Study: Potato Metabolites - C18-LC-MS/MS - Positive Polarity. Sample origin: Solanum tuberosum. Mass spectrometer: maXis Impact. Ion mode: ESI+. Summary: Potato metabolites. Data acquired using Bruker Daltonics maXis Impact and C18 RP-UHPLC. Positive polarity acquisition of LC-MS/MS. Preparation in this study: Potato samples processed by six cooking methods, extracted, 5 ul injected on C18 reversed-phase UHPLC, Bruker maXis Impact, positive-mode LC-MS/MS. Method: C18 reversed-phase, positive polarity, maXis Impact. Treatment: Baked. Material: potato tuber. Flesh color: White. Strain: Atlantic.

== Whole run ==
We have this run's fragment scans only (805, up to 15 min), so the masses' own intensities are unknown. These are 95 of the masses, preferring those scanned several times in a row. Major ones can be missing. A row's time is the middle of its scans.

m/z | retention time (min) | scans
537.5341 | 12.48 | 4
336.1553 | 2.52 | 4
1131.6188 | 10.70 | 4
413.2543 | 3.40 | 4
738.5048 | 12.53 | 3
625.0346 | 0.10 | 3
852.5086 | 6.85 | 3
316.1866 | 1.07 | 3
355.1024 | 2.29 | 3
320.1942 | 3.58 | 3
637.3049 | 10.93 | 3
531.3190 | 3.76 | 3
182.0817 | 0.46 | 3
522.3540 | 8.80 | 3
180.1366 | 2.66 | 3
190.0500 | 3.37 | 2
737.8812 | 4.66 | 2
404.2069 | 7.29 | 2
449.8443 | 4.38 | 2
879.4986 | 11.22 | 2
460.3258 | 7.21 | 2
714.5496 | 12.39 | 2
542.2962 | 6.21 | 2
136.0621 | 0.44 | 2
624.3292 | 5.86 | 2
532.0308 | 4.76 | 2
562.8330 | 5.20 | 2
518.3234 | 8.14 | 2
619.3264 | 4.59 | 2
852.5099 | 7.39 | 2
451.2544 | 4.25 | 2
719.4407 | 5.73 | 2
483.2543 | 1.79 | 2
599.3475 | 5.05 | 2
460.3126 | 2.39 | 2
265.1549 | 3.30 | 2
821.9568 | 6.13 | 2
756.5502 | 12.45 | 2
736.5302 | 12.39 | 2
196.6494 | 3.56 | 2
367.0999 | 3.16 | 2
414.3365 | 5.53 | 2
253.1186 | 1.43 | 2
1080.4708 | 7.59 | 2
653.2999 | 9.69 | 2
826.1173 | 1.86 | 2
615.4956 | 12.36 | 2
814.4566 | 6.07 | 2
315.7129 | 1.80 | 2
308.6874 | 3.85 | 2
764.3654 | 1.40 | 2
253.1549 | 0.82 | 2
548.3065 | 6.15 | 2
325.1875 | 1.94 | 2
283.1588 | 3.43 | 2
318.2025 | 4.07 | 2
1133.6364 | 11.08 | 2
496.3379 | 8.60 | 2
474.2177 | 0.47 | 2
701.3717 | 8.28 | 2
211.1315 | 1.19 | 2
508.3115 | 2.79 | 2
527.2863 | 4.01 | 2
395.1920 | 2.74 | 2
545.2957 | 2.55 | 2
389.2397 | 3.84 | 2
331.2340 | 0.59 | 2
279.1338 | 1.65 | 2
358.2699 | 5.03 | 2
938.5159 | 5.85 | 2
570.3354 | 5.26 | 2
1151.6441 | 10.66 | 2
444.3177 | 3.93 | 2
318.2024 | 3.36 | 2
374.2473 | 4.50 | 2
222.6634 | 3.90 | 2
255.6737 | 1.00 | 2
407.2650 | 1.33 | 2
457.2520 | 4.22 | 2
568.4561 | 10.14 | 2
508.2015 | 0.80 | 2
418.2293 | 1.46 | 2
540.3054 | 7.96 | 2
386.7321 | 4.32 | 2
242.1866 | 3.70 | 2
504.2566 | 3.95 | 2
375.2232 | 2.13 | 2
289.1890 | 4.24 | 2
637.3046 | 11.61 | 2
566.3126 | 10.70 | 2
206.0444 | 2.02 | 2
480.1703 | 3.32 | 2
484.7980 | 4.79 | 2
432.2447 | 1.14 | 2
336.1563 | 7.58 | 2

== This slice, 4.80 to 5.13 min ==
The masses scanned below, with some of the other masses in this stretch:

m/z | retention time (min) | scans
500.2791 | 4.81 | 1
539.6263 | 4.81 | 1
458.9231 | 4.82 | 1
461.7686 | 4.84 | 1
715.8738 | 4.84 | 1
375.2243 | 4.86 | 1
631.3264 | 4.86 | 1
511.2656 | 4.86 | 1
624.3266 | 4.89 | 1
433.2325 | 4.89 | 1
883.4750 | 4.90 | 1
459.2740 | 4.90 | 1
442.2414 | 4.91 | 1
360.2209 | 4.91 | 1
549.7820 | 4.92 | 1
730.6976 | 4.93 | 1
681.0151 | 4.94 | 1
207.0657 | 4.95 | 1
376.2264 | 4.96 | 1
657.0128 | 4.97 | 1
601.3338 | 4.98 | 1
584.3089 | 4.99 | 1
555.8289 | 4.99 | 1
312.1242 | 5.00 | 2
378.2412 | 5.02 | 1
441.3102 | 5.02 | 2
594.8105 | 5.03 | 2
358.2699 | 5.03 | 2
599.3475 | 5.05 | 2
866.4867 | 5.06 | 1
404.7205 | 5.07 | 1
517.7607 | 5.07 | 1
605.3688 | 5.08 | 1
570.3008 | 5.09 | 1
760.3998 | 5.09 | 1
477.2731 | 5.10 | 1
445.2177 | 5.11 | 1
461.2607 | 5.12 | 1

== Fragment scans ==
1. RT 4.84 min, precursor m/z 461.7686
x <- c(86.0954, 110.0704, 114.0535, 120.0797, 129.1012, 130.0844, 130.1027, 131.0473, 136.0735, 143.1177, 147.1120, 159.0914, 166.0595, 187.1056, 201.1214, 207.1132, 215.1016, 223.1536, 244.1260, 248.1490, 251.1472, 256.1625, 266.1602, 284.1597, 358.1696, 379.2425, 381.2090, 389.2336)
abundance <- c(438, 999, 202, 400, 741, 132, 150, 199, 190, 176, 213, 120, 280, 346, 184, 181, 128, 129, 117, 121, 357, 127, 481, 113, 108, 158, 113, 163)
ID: Fragments with one fitting formula: 147.1120 C6H15N2O2+, 86.0954 C5H12N+. Commonly read as 86.0954 (leucine or isoleucine immonium), though other structures fit.

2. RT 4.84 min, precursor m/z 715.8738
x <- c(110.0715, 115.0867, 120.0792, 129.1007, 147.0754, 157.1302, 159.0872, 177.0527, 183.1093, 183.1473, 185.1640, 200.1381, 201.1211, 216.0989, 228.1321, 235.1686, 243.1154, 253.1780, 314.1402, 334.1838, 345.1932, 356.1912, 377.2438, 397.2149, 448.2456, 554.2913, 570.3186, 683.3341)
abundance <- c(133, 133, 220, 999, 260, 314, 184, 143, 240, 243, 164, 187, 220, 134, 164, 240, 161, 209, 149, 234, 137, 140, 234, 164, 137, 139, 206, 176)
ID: Fragments with one fitting formula: 147.0754 C5H11N2O3+, 115.0867 C5H11N2O+.

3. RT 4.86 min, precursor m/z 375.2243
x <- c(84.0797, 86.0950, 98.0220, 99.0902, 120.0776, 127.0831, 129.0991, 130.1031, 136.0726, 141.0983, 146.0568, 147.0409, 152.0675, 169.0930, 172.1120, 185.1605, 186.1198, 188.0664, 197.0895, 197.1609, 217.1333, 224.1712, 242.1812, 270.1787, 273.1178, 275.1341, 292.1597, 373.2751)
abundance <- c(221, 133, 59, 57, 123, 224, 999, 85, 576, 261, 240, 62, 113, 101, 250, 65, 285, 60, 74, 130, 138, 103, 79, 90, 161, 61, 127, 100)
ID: Fragments with one fitting formula: 84.0797 C5H10N+. Commonly read as 84.0797 (lysine or pipecolate immonium), though other structures fit.

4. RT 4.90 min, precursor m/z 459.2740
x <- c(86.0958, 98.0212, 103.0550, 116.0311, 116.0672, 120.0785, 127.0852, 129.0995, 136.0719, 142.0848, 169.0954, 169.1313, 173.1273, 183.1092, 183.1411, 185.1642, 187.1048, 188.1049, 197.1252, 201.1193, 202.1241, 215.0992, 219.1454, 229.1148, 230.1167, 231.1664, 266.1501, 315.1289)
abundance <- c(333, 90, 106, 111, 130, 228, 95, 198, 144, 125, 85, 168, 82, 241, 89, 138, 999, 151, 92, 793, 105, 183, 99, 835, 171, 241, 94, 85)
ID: Fragments with one fitting formula: 103.0550 C8H7+, 86.0958 C5H12N+. Commonly read as 86.0958 (leucine or isoleucine immonium), though other structures fit.

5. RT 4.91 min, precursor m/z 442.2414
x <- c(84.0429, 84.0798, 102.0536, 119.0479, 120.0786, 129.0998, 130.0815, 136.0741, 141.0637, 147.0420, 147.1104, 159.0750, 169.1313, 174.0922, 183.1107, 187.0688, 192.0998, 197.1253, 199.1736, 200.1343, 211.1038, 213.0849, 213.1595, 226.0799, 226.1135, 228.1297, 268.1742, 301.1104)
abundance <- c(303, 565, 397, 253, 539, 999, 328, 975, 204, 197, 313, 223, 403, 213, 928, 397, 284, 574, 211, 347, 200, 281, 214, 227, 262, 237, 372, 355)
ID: Fragments with one fitting formula: 102.0536 C4H8NO2+, 84.0798 C5H10N+. Commonly read as 84.0798 (lysine or pipecolate immonium), though other structures fit.

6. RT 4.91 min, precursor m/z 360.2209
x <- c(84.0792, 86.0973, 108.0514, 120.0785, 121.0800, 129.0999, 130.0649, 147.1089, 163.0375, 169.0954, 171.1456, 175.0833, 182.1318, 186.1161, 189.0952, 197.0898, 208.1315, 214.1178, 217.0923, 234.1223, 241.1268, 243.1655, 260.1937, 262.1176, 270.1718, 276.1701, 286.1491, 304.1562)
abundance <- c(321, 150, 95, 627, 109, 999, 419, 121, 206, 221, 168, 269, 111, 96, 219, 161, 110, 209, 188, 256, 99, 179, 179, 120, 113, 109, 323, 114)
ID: Mass differences fit C4H8 to 304.1562. Fragments with one fitting formula: 86.0973 C5H12N+.

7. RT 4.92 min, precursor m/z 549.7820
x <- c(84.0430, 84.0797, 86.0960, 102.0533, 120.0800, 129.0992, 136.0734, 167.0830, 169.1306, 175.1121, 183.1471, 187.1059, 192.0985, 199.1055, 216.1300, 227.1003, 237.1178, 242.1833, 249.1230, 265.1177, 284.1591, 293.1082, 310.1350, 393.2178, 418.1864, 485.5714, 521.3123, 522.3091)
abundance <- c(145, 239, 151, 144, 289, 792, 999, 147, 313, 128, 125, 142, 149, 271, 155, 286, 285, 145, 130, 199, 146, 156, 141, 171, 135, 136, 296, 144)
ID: Fragments with one fitting formula: 86.0960 C5H12N+, 84.0797 C5H10N+. Commonly read as 86.0960 (leucine or isoleucine immonium), 84.0797 (lysine or pipecolate immonium), though other structures fit.

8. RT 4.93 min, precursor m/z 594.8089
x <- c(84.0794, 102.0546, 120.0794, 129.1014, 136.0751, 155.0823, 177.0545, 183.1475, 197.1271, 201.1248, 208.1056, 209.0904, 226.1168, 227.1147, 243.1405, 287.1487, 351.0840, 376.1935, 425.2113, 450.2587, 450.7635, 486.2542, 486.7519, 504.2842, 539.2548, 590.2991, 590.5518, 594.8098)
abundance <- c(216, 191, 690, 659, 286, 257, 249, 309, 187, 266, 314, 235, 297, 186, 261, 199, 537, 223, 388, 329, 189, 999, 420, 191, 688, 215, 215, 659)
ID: Fragments with one fitting formula: 102.0546 C4H8NO2+, 84.0794 C5H10N+. Commonly read as 84.0794 (lysine or pipecolate immonium), though other structures fit.

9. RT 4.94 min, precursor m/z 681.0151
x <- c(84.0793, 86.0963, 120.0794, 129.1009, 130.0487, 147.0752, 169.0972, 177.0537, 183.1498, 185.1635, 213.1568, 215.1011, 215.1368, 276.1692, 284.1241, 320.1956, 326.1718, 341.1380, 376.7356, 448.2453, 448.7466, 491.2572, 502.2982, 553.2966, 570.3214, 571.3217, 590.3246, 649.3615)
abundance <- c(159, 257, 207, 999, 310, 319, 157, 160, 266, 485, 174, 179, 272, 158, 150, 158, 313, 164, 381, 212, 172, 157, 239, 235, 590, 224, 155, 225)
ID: Fragments with one fitting formula: 147.0752 C5H11N2O3+, 86.0963 C5H12N+. Commonly read as 86.0963 (leucine or isoleucine immonium), though other structures fit.

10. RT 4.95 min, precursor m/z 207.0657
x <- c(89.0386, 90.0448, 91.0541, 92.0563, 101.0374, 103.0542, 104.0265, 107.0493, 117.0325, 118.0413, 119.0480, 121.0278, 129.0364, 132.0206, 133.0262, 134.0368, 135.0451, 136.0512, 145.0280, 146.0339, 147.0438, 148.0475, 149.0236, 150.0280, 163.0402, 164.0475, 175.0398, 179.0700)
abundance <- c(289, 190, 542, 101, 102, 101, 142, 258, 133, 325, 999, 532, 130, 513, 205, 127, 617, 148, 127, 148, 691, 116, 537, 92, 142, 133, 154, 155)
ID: Ion formula C11H11O4+; adduct and structure open. Estimated probability 1.00. Class: Cinnamic acids and derivatives.
Fragment ions:
  89.0386 C7H5+
  91.0541 C7H7+
  101.0374 C8H5+
  103.0542 C8H7+
  107.0493 C7H7O+
  117.0325 C8H5O+ (C3H6O3 lost)
  119.0480 C8H7O+ (C3H4O3 lost)
  121.0278 C7H5O2+ (C4H6O2 lost)
  135.0451 C8H7O2+ (C3H4O2 lost)
  145.0280 C9H5O2+ (C2H6O2 lost)
  147.0438 C9H7O2+ (C2H4O2 lost)
  149.0236 C8H5O3+ (C3H6O lost)
  163.0402 C9H7O3+ (C2H4O lost)
  175.0398 C10H7O3+ (CH4O lost)
  179.0700 C10H11O3+ (CO lost)

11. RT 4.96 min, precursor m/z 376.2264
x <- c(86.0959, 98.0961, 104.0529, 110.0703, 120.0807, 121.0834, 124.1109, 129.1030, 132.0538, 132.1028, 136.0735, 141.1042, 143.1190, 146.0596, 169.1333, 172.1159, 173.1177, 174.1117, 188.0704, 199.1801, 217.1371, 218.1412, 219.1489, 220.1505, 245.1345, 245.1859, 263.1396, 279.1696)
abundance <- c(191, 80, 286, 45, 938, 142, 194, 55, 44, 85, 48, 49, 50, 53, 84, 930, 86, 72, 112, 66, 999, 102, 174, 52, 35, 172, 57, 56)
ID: Best ion formula, uncertain: C17H34N3O4S+. This spectrum alone may not be enough to confirm it. Estimated probability 0.57.
Fragment ions:
  86.0959 C5H12N+
  98.0961 C6H12N+
  104.0529 C4H10NS+
  110.0703 C5H8N3+
  124.1109 C8H14N+
  132.1028 C6H14NO2+
  143.1190 C7H15N2O+
  146.0596 C9H8NO+
  169.1333 C9H17N2O+
  172.1159 C9H18NS+
  174.1117 C8H16NO3+
  188.0704 C11H10NO2+
  199.1801 C11H23N2O+
  217.1371 C10H21N2OS+
  245.1859 C12H25N2O3+
  279.1696 C15H23N2O3+

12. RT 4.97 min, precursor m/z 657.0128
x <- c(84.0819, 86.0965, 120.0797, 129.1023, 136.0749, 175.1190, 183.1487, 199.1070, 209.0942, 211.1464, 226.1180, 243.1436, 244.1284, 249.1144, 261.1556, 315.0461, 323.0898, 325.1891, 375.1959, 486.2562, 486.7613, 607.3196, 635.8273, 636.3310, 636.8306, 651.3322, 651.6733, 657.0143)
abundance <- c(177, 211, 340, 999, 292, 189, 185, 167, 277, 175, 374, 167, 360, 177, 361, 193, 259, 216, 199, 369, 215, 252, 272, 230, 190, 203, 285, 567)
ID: Fragments with one fitting formula: 86.0965 C5H12N+, 84.0819 C5H10N+. Commonly read as 86.0965 (leucine or isoleucine immonium), 84.0819 (lysine or pipecolate immonium), though other structures fit.

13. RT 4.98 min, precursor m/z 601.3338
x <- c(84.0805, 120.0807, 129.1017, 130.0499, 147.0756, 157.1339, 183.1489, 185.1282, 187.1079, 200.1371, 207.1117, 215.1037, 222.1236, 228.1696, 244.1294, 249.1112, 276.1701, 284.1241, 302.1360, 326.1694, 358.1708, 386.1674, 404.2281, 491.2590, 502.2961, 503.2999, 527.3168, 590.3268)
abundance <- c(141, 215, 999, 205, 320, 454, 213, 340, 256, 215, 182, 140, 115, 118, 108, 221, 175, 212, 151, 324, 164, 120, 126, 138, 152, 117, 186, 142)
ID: Fragments with one fitting formula: 147.0756 C5H11N2O3+, 130.0499 C5H8NO3+, 84.0805 C5H10N+.

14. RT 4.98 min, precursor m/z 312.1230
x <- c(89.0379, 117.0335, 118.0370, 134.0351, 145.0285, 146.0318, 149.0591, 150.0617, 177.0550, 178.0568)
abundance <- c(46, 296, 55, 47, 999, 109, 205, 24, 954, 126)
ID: Ion formula C18H18NO4+; adduct and structure open. Estimated probability 1.00.
Fragment ions:
  89.0379 C7H5+
  117.0335 C8H5O+
  145.0285 C9H5O2+
  149.0591 C9H9O2+
  177.0550 C10H9O3+

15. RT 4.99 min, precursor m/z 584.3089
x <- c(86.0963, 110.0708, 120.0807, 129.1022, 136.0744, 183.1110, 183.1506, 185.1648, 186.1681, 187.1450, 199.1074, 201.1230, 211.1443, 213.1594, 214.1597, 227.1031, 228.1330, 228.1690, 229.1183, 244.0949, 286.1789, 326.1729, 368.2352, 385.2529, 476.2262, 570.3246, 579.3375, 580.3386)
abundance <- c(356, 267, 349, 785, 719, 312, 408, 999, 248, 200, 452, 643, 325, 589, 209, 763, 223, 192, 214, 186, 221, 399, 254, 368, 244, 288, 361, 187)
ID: Fragments with one fitting formula: 86.0963 C5H12N+. Commonly read as 86.0963 (leucine or isoleucine immonium), though other structures fit.

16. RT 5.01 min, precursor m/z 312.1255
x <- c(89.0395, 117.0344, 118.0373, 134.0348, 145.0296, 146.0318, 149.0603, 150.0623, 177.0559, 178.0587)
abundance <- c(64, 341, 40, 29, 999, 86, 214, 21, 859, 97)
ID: Ion formula C18H18NO4+; adduct and structure open. Estimated probability 1.00.
Fragment ions:
  89.0395 C7H5+
  117.0344 C8H5O+
  145.0296 C9H5O2+
  149.0603 C9H9O2+
  177.0559 C10H9O3+

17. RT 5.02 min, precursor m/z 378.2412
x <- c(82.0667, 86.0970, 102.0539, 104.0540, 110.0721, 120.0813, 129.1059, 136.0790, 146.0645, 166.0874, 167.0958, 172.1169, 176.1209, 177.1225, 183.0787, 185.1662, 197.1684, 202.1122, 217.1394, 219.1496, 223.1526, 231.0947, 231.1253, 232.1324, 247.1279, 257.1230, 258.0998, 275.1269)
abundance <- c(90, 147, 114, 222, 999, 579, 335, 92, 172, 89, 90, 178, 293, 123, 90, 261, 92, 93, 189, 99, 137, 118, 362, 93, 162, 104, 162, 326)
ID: Fragments with one fitting formula: 102.0539 C4H8NO2+, 86.0970 C5H12N+.

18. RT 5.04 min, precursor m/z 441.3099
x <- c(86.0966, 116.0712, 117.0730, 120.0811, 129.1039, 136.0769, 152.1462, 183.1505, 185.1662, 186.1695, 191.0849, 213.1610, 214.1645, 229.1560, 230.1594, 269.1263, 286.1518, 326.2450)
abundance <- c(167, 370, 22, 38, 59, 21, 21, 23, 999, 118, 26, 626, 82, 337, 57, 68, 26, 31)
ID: C22H41N4O5+; most likely C22H40N4O5 as [M+H]+. No structure assigned. Estimated probability 0.98.
Fragment ions:
  86.0966 C5H12N+
  116.0712 C5H10NO2+
  185.1662 C10H21N2O+
  213.1610 C11H21N2O2+
  229.1560 C11H21N2O3+

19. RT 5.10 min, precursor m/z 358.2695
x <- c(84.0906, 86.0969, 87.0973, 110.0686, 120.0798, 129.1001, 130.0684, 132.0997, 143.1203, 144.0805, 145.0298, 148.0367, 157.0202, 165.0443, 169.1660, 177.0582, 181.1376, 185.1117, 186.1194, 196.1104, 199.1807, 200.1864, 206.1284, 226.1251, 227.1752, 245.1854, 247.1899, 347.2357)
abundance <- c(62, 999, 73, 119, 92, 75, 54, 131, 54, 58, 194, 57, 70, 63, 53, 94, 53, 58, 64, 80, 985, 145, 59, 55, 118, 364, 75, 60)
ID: C18H36N3O4+; most likely C18H35N3O4 as [M+H]+. No structure assigned. A better scan would help confirm this. Estimated probability 0.89.
Chance of each structure for C18H35N3O4 [M+H]+:
  Leu-leu-leu, CC(C)CC(N)C(=O)NC(CC(C)C)C(=O)NC(CC(C)C)C(=O)O: 0.12
  Ile-Ile-Ile, CCC(C)C(N)C(=O)NC(C(=O)NC(C(=O)O)C(C)CC)C(C)CC: 0.03
  other: 0.85
Fragment ions:
  86.0969 C5H12N+
  144.0805 C10H10N+
  145.0298 C9H5O2+
  148.0367 C3H6N3O4+
  196.1104 C14H14N+
  199.1807 C11H23N2O+
  227.1752 C12H23N2O2+
  245.1854 C12H25N2O3+

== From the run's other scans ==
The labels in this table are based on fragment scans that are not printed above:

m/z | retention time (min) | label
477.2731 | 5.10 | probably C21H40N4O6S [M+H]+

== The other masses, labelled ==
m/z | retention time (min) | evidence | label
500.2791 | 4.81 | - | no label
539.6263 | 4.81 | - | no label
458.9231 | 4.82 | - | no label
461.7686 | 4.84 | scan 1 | no label
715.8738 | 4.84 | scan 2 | no label
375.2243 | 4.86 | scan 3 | no label
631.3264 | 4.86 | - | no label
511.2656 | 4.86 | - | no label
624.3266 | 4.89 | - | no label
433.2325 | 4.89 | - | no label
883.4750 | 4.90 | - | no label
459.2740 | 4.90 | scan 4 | no label
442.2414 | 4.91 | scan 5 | no label
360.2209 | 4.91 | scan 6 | no label
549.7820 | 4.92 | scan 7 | no label
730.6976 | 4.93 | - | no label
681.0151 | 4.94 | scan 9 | no label
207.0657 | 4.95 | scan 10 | C11H11O4+
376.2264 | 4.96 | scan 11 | tentatively C17H34N3O4S+
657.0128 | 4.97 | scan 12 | no label
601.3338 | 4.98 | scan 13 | no label
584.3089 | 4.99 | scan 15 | no label
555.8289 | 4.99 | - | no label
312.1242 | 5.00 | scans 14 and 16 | C18H18NO4+
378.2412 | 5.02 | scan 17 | no label
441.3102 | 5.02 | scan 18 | probably C22H40N4O5 [M+H]+
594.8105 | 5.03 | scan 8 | no label
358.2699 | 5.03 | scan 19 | probably C18H35N3O4 [M+H]+
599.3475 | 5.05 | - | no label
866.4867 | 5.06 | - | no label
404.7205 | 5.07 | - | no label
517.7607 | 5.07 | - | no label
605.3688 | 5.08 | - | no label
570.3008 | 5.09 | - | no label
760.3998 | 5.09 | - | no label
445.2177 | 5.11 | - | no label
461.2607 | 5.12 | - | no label